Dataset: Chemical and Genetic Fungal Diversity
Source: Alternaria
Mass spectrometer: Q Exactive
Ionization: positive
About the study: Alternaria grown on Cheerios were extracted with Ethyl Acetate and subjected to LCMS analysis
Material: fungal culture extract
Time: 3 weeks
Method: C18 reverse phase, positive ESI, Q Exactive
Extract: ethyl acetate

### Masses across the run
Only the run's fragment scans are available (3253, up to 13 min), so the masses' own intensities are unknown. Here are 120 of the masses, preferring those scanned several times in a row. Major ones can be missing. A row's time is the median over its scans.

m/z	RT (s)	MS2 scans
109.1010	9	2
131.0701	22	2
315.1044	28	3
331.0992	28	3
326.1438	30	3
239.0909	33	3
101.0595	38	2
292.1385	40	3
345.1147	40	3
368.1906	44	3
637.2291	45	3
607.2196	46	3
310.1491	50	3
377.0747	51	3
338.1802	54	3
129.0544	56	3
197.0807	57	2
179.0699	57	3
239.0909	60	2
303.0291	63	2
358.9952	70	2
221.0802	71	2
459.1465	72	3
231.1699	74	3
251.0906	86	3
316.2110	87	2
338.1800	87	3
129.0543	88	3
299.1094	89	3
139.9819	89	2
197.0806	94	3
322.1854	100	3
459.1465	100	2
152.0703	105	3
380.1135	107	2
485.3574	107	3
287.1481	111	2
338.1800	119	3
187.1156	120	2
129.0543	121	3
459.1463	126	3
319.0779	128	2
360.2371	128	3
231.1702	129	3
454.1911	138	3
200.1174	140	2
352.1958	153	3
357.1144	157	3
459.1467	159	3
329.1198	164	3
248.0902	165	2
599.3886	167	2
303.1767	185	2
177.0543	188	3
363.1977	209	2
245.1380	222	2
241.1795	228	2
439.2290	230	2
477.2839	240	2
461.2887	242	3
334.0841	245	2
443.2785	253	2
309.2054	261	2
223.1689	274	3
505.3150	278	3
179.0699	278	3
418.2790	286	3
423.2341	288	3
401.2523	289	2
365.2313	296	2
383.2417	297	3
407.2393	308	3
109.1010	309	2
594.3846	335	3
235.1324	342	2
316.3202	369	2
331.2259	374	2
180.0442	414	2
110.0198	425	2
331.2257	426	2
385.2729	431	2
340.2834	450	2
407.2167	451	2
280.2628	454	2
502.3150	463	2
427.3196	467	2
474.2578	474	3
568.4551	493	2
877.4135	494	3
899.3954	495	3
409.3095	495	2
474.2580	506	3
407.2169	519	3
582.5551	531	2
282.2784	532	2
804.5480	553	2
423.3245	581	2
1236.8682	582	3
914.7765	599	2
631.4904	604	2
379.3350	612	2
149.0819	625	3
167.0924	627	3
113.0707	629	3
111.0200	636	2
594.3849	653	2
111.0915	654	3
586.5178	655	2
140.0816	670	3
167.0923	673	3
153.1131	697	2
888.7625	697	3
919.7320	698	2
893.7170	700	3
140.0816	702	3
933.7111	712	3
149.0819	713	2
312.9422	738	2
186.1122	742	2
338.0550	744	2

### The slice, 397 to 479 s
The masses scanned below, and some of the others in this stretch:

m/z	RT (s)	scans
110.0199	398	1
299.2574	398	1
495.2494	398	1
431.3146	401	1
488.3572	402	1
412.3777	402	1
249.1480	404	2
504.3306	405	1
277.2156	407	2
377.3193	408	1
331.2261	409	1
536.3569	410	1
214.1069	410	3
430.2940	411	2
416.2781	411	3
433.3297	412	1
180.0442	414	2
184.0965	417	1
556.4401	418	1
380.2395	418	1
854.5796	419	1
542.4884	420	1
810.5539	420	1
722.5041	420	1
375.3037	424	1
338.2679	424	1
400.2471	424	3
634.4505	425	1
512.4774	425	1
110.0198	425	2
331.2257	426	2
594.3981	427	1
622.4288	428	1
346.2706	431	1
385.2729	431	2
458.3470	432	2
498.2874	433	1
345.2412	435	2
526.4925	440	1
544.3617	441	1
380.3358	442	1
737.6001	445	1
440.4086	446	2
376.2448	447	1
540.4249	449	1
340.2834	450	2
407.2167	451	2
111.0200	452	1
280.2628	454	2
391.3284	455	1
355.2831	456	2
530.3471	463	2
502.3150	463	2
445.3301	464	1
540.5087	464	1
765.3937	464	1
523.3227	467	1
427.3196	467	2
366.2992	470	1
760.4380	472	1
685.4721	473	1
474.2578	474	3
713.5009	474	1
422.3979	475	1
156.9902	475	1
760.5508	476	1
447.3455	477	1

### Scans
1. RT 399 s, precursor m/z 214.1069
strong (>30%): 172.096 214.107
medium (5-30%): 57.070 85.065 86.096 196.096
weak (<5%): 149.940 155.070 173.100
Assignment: Ion formula C10H16NO4+; adduct and structure open. May be an in-source fragment.
Peak assignments: 57.070 C4H9+; 85.065 C5H9O+; 86.096 C5H12N+; 172.096 C8H14NO3+ (C2H2O lost); 196.096 C10H14NO3+ (H2O lost); 214.107 precursor

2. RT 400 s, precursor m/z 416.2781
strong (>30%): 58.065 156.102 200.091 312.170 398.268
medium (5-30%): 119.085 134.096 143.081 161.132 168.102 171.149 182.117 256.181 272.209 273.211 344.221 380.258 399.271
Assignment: Ion C25H38NO4+, likely [M+H]+ of C25H37NO4; structure open.
Possible structures for C25H37NO4 [M+H]+ (probability): CC1CC(C)C2C(C=CC(C3(C)OC3C)C2C(=O)C2=C(O)C(C(C)C)N(C)C2=O)C1 (0.27); not listed (0.73)
Peak assignments: 58.065 C3H8N+; 119.085 C9H11+; 134.096 C9H12N+; 156.102 C8H14NO2+; 161.132 C12H17+; 168.102 C9H14NO2+; 182.117 C10H16NO2+; 200.091 C9H14NO4+; 256.181 C18H24O+•; 344.221 C21H30NO3+ (C4H8O lost); 380.258 C25H34NO2+ (2 H2O lost); 398.268 C25H36NO3+ (H2O lost)

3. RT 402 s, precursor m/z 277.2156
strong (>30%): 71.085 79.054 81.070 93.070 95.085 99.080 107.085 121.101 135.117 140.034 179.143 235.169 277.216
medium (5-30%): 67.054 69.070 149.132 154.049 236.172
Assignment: Ion formula C18H29O2+; adduct and structure open. May be an in-source fragment.
Peak assignments: 67.054 C5H7+; 69.070 C5H9+; 71.085 C5H11+; 79.054 C6H7+; 81.070 C6H9+; 93.070 C7H9+; 95.085 C7H11+; 99.080 C6H11O+; 107.085 C8H11+; 135.117 C10H15+; 149.132 C11H17+; 179.143 C12H19O+ (C6H10O lost); 235.169 C15H23O2+ (C3H6 lost); 277.216 precursor

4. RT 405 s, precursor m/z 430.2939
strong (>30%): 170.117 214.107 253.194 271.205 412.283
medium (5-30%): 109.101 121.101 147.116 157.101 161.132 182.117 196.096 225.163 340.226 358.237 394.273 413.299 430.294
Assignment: [M+H]+ of C26H39NO4; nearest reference CCC(C)c1c(O)c(C(=O)C2C3C(C)CC(C)CC3C=CC2C2(C)OC2C)c(O)n1C, or a close isomer.
Peak assignments: 109.101 C8H13+; 147.116 C11H15+; 161.132 C12H17+; 170.117 C9H16NO2+; 182.117 C10H16NO2+; 196.096 C10H14NO3+; 214.107 C10H16NO4+; 225.163 C17H21+; 340.226 C22H30NO2+ (C4H10O2 lost); 358.237 C22H32NO3+ (C4H8O lost); 394.273 C26H36NO2+ (2 H2O lost); 412.283 C26H38NO3+ (H2O lost); 430.294 precursor

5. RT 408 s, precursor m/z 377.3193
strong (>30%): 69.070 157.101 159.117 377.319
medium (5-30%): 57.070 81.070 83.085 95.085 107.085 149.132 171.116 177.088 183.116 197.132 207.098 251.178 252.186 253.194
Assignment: Ion formula C28H41+; adduct and structure open.
Possible structures for C28H44O2 [M+H-2H2O]+ (probability): CC1=C(C=CC2=CCCC3(C)C2CCC3C(C)C=CC(C)C(C)C)CC(O)CC1O (0.06); CC(C)C(C)C=CC(C)C1CCC2C3=C(CCC21C)C1(C)CCC(O)CC1(O)C=C3 (in silico) (0.05); not listed (0.89)
Peak assignments: 57.070 C4H9+; 69.070 C5H9+; 81.070 C6H9+; 83.085 C6H11+; 95.085 C7H11+; 107.085 C8H11+; 149.132 C11H17+; 157.101 C12H13+; 159.117 C12H15+; 171.116 C13H15+; 183.116 C14H15+; 197.132 C15H17+; 251.178 C19H23+; 253.194 C19H25+; 377.319 precursor

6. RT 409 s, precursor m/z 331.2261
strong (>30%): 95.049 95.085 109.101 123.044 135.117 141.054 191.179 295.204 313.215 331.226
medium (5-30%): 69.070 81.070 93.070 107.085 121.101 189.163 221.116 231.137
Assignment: Ion formula C21H31O3+; adduct and structure open. Class: Prenol lipids.
Peak assignments: 69.070 C5H9+; 81.070 C6H9+; 93.070 C7H9+; 95.049 C6H7O+; 95.085 C7H11+; 107.085 C8H11+; 109.101 C8H13+; 123.044 C7H7O2+; 135.117 C10H15+; 141.054 C7H9O3+; 189.163 C14H21+; 191.179 C14H23+; 231.137 C15H19O2+; 295.204 C21H27O+ (2 H2O lost); 313.215 C21H29O2+ (H2O lost); 331.226 precursor

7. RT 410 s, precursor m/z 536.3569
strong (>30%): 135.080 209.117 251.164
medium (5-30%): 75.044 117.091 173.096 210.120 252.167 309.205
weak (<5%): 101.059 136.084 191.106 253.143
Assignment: Ion C30H50NO7+, likely [M+NH4]+ of C30H46O7; structure open. Class: Benzene and substituted derivatives.
Peak assignments: 75.044 C3H7O2+; 117.091 C6H13O2+; 135.080 C9H11O+; 173.096 C12H13O+; 209.117 C12H17O3+; 251.164 C15H23O3+; 309.205 C18H29O4+

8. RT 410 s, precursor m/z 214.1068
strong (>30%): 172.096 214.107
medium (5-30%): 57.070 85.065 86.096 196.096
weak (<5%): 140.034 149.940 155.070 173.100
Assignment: Ion formula C10H16NO4+; adduct and structure open.
Peak assignments: 57.070 C4H9+; 85.065 C5H9O+; 86.096 C5H12N+; 172.096 C8H14NO3+ (C2H2O lost); 196.096 C10H14NO3+ (H2O lost); 214.107 precursor

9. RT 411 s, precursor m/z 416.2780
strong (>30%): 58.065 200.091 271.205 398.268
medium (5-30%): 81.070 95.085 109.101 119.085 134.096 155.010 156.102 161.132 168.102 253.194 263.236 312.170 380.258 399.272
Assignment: Ion C25H38NO4+, likely [M+H]+ of C25H37NO4; structure open.
Possible structures for C25H37NO4 [M+H]+ (probability): CC1CC(C)C2C(C=CC(C3(C)OC3C)C2C(=O)C2=C(O)C(C(C)C)N(C)C2=O)C1 (0.28); not listed (0.72)
Peak assignments: 58.065 C3H8N+; 81.070 C6H9+; 95.085 C7H11+; 109.101 C8H13+; 119.085 C9H11+; 134.096 C9H12N+; 156.102 C8H14NO2+; 161.132 C12H17+; 168.102 C9H14NO2+; 200.091 C9H14NO4+; 253.194 C19H25+; 263.236 C18H31O+; 271.205 C19H27O+; 380.258 C25H34NO2+ (2 H2O lost); 398.268 C25H36NO3+ (H2O lost)

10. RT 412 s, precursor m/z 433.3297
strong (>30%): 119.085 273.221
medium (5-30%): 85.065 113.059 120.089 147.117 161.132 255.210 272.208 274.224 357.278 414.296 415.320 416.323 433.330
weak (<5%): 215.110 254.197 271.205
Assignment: Ion formula C27H45O4+; adduct and structure open.
Peak assignments: 85.065 C5H9O+; 113.059 C6H9O2+; 119.085 C9H11+; 147.117 C11H15+; 161.132 C12H17+; 255.210 C19H27+; 271.205 C19H27O+; 273.221 C19H29O+; 357.278 C24H37O2+ (C3H8O2 lost); 415.320 C27H43O3+ (H2O lost); 433.330 precursor

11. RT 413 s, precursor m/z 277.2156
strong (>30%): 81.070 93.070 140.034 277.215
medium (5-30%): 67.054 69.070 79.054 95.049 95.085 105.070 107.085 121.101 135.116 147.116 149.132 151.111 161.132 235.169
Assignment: Ion formula C18H29O2+; adduct and structure open.
Peak assignments: 67.054 C5H7+; 69.070 C5H9+; 79.054 C6H7+; 81.070 C6H9+; 93.070 C7H9+; 95.049 C6H7O+; 95.085 C7H11+; 105.070 C8H9+; 107.085 C8H11+; 135.116 C10H15+; 147.116 C11H15+; 149.132 C11H17+; 151.111 C10H15O+; 161.132 C12H17+; 235.169 C15H23O2+ (C3H6 lost); 277.215 precursor

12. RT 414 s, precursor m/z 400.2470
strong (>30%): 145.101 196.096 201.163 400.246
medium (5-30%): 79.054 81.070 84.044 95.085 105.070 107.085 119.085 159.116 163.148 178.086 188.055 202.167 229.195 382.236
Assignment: [M+H]+ of Altersetin (C24H33NO4); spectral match. CC=CC=CC1C=CC2CC(C)CCC2C1(C)C(O)=C1C(=O)C(C(C)O)N=C1O Ambiguous: CC=CC=CC1C=CC2CC(C)CCC2C1(C)C(=O)c1c(O)[nH]c(C(C)O)c1O fits too. Class: Pyrrolines.
Peak assignments: 79.054 C6H7+; 81.070 C6H9+; 84.044 C4H6NO+; 95.085 C7H11+; 105.070 C8H9+; 107.085 C8H11+; 119.085 C9H11+; 145.101 C11H13+; 159.116 C12H15+; 163.148 C12H19+; 178.086 C10H12NO2+; 196.096 C10H14NO3+; 201.163 C15H21+; 382.236 C24H32NO3+ (H2O lost); 400.246 precursor

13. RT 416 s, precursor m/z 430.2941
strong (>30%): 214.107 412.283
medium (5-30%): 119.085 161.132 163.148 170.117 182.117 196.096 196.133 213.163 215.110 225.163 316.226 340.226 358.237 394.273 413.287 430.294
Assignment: C26H39NO4, [M+H]+, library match (level 2). SMILES CCC(C)c1c(O)c(C(=O)C2C3C(C)CC(C)CC3C=CC2C2(C)OC2C)c(O)n1C.
Peak assignments: 119.085 C9H11+; 161.132 C12H17+; 163.148 C12H19+; 170.117 C9H16NO2+ from *c1c(O)c(C(C)CC)n(C)c1O; 182.117 C10H16NO2+; 196.096 C10H14NO3+ from *C(=O)c1c(O)c(C(C)CC)n(C)c1O; 196.133 C11H18NO2+; 213.163 C16H21+; 214.107 C10H16NO4+; 225.163 C17H21+; 316.226 C20H30NO2+; 340.226 C22H30NO2+ (C4H10O2 lost); 358.237 C22H32NO3+ from *C1C=CC2CC(C)CC(C)C2C1C(=O)c1c(O)c(C(C)CC)n(C)c1O; 394.273 C26H36NO2+ (2 H2O lost); 412.283 C26H38NO3+ (H2O lost); 430.294 precursor

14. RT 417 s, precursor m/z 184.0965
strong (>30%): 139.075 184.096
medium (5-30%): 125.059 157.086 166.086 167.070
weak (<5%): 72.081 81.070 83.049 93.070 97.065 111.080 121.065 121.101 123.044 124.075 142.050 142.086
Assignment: Ion C9H14NO3+, likely [M+H]+ of C9H13NO3; structure open.
Possible structures for C9H13NO3 [M+H]+ (probability): 3-Aipta, CC(=O)C1=C(O)C(C(C)C)NC1=O (0.15); not listed (0.85)
Peak assignments: 72.081 C4H10N+; 81.070 C6H9+; 83.049 C5H7O+; 93.070 C7H9+ (C2H5NO3 lost); 97.065 C6H9O+ (C3H5NO2 lost); 111.080 C7H11O+ (C2H3NO2 lost); 121.065 C8H9O+ (CH5NO2 lost); 123.044 C7H7O2+ (C2H7NO lost); 124.075 C7H10NO+ (C2H4O2 lost); 125.059 C7H9O2+ (C2H5NO lost); 139.075 C8H11O2+ (CH3NO lost); 142.050 C6H8NO3+ (C3H6 lost); 142.086 C7H12NO2+ (C2H2O lost); 157.086 C8H13O3+ (HCN lost); 166.086 C9H12NO2+ (H2O lost); 167.070 C9H11O3+ (NH3 lost); 184.096 precursor

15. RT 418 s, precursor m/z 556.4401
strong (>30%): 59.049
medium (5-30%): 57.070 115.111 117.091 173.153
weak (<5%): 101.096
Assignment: Ion C28H62NO9+, likely [M+NH4]+ of C28H58O9; structure open. Class: Organooxygen compounds.
Possible structures for C28H58O9 [M+NH4]+ (probability): CCCCOCC(C)OCC(C)OCC(C)OCC(C)OCC(C)OCC(C)OCC(C)OCC(C)O (0.49); CCCCOC(C)COC(C)COC(C)COC(C)COC(C)COC(C)COC(C)COC(C)CO (0.08); not listed (0.43)
Peak assignments: 57.070 C4H9+; 59.049 C3H7O+; 115.111 C7H15O+; 117.091 C6H13O2+; 173.153 C10H21O2+

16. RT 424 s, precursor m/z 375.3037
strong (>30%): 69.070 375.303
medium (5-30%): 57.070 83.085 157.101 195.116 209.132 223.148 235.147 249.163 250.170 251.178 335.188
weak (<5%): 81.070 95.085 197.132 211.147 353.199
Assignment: Ion formula C28H39+; adduct and structure open.
Peak assignments: 57.070 C4H9+; 69.070 C5H9+; 81.070 C6H9+; 83.085 C6H11+; 95.085 C7H11+; 157.101 C12H13+; 195.116 C15H15+; 197.132 C15H17+; 209.132 C16H17+; 211.147 C16H19+; 223.148 C17H19+; 235.147 C18H19+; 249.163 C19H21+; 250.170 C19H22+•; 251.178 C19H23+; 375.303 precursor

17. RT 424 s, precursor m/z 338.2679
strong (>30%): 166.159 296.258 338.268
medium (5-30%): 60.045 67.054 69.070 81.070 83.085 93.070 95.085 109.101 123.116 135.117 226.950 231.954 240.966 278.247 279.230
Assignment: Ion formula C20H36NO3+; adduct and structure open.
Peak assignments: 60.045 C2H6NO+; 67.054 C5H7+; 69.070 C5H9+; 81.070 C6H9+; 83.085 C6H11+; 93.070 C7H9+; 95.085 C7H11+; 109.101 C8H13+; 123.116 C9H15+; 135.117 C10H15+; 166.159 C11H20N+; 278.247 C18H32NO+ (C2H4O2 lost); 296.258 C18H34NO2+ (C2H2O lost); 338.268 precursor

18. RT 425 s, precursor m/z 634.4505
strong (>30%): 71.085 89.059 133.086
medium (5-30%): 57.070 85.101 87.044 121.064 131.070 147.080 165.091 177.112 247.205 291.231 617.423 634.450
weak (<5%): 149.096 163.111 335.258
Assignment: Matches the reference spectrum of Nonoxynol-9. Formula C33H60O10, ion [M+NH4]+, structure CCCCCCCCCc1ccc(OCCOCCOCCOCCOCCOCCOCCOCCOCCO)cc1. Belongs to Phenol ethers.
Peak assignments: 57.070 C4H9+ from *CCCC; 71.085 C5H11+ from *CCCCC; 85.101 C6H13+ from *CCCCCC; 87.044 C4H7O2+; 89.059 C4H9O2+ from *CCOCCO; 121.064 C8H9O+; 131.070 C6H11O3+; 133.086 C6H13O3+ from *CCOCCOCCO; 147.080 C10H11O+; 149.096 C10H13O+; 163.111 C11H15O+; 165.091 C10H13O2+; 177.112 C8H17O4+ from *CCOCCOCCOCCO; 247.205 C17H27O+ from *CCOc1ccc(CCCCCCCCC)cc1; 291.231 C19H31O2+ from *CCOCCOc1ccc(CCCCCCCCC)cc1; 335.258 C21H35O3+ from *CCOCCOCCOc1ccc(CCCCCCCCC)cc1; 617.423 C33H61O10+ (NH3 lost); 634.450 precursor

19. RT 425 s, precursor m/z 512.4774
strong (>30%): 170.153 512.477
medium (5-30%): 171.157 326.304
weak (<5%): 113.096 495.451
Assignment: Tentative composition C30H62N3O3+.
Peak assignments: 113.096 C7H13O+; 170.153 C10H20NO+; 326.304 C20H40NO2+; 512.477 precursor

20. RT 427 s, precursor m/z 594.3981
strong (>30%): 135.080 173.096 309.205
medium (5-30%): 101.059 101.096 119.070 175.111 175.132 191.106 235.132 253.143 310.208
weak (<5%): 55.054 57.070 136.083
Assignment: Ion C33H56NO8+, likely [M+NH4]+ of C33H52O8; structure open. Class: Benzene and substituted derivatives.
Possible structures for C33H52O8 [M+NH4]+ (probability): CCCCOCCOCC(O)COc1ccc(C(C)(C)c2ccc(OCC(O)COCCOCCCC)cc2)cc1 (in silico) (0.21); not listed (0.79)
Peak assignments: 101.059 C5H9O2+; 101.096 C6H13O+; 119.070 C5H11O3+; 135.080 C9H11O+; 173.096 C12H13O+; 175.111 C12H15O+; 175.132 C9H19O3+; 191.106 C12H15O2+; 235.132 C14H19O3+; 253.143 C14H21O4+; 309.205 C18H29O4+

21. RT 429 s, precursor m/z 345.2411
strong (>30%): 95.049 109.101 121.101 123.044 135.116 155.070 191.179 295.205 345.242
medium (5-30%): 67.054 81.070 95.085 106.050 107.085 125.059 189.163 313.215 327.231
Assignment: Ion formula C22H33O3+; adduct and structure open. Class: Prenol lipids.
Peak assignments: 67.054 C5H7+; 81.070 C6H9+; 95.049 C6H7O+; 95.085 C7H11+; 107.085 C8H11+; 109.101 C8H13+; 123.044 C7H7O2+; 125.059 C7H9O2+; 135.116 C10H15+; 155.070 C8H11O3+; 189.163 C14H21+; 191.179 C14H23+; 295.205 C21H27O+; 313.215 C21H29O2+ (CH4O lost); 327.231 C22H31O2+ (H2O lost); 345.242 precursor

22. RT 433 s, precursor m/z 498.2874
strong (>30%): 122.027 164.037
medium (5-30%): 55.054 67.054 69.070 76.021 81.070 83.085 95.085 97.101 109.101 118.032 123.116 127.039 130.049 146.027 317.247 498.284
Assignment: Tentative composition C26H44NO6S+.
Peak assignments: 55.054 C4H7+; 67.054 C5H7+; 69.070 C5H9+; 76.021 C2H6NS+; 81.070 C6H9+; 83.085 C6H11+; 95.085 C7H11+; 97.101 C7H13+; 109.101 C8H13+; 118.032 C4H8NOS+; 122.027 C3H8NO2S+; 123.116 C9H15+; 127.039 C6H7O3+; 130.049 C5H8NO3+; 146.027 C5H8NO2S+; 164.037 C5H10NO3S+; 317.247 C21H33O2+; 498.284 precursor

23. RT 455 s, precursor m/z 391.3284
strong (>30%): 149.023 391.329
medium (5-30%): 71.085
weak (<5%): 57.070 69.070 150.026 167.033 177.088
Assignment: Low-mass fragments fit 71.085 C5H11+, 57.070 C4H9+. Formula: undetermined. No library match.

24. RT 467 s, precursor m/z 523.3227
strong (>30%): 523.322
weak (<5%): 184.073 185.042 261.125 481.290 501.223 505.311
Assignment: Mass differences fit H2O to 505.311. Formula candidates: C27H48NaO8+ 0.79. The first would be C27H48O8 as [M+Na]+. If C27H48NaO8+: fragment formulas: 505.311 C27H46NaO7+, 185.042 C6H10NaO5+. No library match.

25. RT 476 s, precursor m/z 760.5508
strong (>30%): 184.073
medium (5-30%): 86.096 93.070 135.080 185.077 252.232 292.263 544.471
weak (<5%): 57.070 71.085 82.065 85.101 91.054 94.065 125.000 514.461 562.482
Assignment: Low-mass fragments fit 135.080 C9H11O+, 93.070 C7H9+, 86.096 C5H12N+. Formula: undetermined. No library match.

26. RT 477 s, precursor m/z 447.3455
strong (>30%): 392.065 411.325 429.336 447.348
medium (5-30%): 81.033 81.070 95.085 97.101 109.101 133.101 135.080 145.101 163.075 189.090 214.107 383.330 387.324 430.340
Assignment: Ion C28H47O4+, likely [M+H]+ of C28H46O4; structure open.
Possible structures for C28H46O4 [M+H]+ (probability): Stoloniferone N, CC(C)C(C)CCC(C)C1CCC2C3CC4OC45CC(O)CC(=O)C5(C)C3C(O)CC12C (0.11); CC(C)C(C)CCC(C)C1CCC2C3CC(=O)C4(O)CC(O)CC(=O)C4(C)C3CCC12C (in silico) (0.09); 3,5,9-Trihydroxyergost-7-en-6-one, CC(C)C(C)CCC(C)C1CCC2C3=CC(=O)C4(O)CC(O)CCC4(C)C3(O)CCC21C (0.07); not listed (0.73)
Peak assignments: 81.033 C5H5O+; 81.070 C6H9+; 95.085 C7H11+; 97.101 C7H13+; 109.101 C8H13+; 133.101 C10H13+; 135.080 C9H11O+; 145.101 C11H13+; 163.075 C10H11O2+; 189.090 C12H13O2+; 383.330 C27H43O+ (CH2O2 + H2O lost); 387.324 C26H43O2+ (C2H4O2 lost); 411.325 C28H43O2+ (2 H2O lost); 429.336 C28H45O3+ (H2O lost); 447.348 precursor

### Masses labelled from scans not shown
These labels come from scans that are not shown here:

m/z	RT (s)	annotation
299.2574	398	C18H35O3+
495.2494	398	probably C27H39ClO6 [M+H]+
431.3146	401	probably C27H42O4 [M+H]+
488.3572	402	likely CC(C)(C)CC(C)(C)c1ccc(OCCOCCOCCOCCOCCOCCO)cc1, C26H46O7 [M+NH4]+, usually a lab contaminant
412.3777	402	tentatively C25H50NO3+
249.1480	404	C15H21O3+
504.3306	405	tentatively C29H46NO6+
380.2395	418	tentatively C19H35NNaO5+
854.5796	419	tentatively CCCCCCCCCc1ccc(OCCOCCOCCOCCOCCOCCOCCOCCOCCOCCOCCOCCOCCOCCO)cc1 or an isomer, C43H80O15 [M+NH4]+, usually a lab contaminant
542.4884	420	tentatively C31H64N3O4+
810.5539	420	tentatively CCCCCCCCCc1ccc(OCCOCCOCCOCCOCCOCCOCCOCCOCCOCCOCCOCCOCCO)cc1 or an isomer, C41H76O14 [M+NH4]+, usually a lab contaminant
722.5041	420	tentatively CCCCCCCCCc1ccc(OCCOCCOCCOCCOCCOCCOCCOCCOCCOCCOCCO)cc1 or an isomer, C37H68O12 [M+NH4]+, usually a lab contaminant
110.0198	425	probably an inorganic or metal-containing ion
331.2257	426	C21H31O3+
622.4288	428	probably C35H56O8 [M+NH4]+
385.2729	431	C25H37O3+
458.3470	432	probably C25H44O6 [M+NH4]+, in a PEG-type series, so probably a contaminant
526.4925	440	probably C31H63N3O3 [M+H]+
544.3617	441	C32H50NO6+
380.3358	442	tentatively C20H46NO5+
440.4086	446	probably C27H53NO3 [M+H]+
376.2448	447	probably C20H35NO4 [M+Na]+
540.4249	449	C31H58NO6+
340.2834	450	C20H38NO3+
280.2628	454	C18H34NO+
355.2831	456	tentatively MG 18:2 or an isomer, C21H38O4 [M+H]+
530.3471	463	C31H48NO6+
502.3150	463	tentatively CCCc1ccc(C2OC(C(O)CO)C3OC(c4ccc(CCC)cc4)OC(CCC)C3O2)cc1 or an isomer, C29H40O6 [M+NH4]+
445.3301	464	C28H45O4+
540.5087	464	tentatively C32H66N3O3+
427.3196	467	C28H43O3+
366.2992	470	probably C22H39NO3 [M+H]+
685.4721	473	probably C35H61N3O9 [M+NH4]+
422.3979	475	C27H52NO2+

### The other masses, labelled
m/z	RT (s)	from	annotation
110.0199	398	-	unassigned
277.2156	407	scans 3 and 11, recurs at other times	C18H29O2+ (perhaps background, or a peak's tail)
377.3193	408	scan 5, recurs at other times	C28H41+ (perhaps background, or a peak's tail)
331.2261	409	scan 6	C21H31O3+
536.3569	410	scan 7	probably C30H46O7 [M+NH4]+
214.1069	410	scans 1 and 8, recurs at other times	C10H16NO4+ (perhaps background, or a peak's tail)
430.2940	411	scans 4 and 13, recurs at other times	putatively CCC(C)c1c(O)c(C(=O)C2C3C(C)CC(C)CC3C=CC2C2(C)OC2C)c(O)n1C, C26H39NO4 [M+H]+ (perhaps background, or a peak's tail)
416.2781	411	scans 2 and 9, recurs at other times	probably C25H37NO4 [M+H]+ (perhaps background, or a peak's tail)
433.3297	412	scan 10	C27H45O4+
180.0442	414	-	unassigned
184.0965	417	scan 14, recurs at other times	probably C9H13NO3 [M+H]+ (perhaps background, or a peak's tail)
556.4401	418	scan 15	probably C28H58O9 [M+NH4]+
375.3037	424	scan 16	C28H39+
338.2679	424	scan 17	C20H36NO3+
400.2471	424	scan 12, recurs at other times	putatively Altersetin or an isomer, C24H33NO4 [M+H]+ (perhaps background, or a peak's tail)
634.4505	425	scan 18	putatively Nonoxynol-9, C33H60O10 [M+NH4]+, usually a lab contaminant
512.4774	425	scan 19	tentatively C30H62N3O3+
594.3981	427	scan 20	probably C33H52O8 [M+NH4]+
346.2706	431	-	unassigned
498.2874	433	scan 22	tentatively C26H44NO6S+
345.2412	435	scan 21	C22H33O3+
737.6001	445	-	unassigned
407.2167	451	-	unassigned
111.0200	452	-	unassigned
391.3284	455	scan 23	unassigned
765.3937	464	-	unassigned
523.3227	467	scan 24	unassigned
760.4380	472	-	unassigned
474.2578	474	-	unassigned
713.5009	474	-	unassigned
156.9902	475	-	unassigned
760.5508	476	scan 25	unassigned
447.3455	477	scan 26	probably C28H46O4 [M+H]+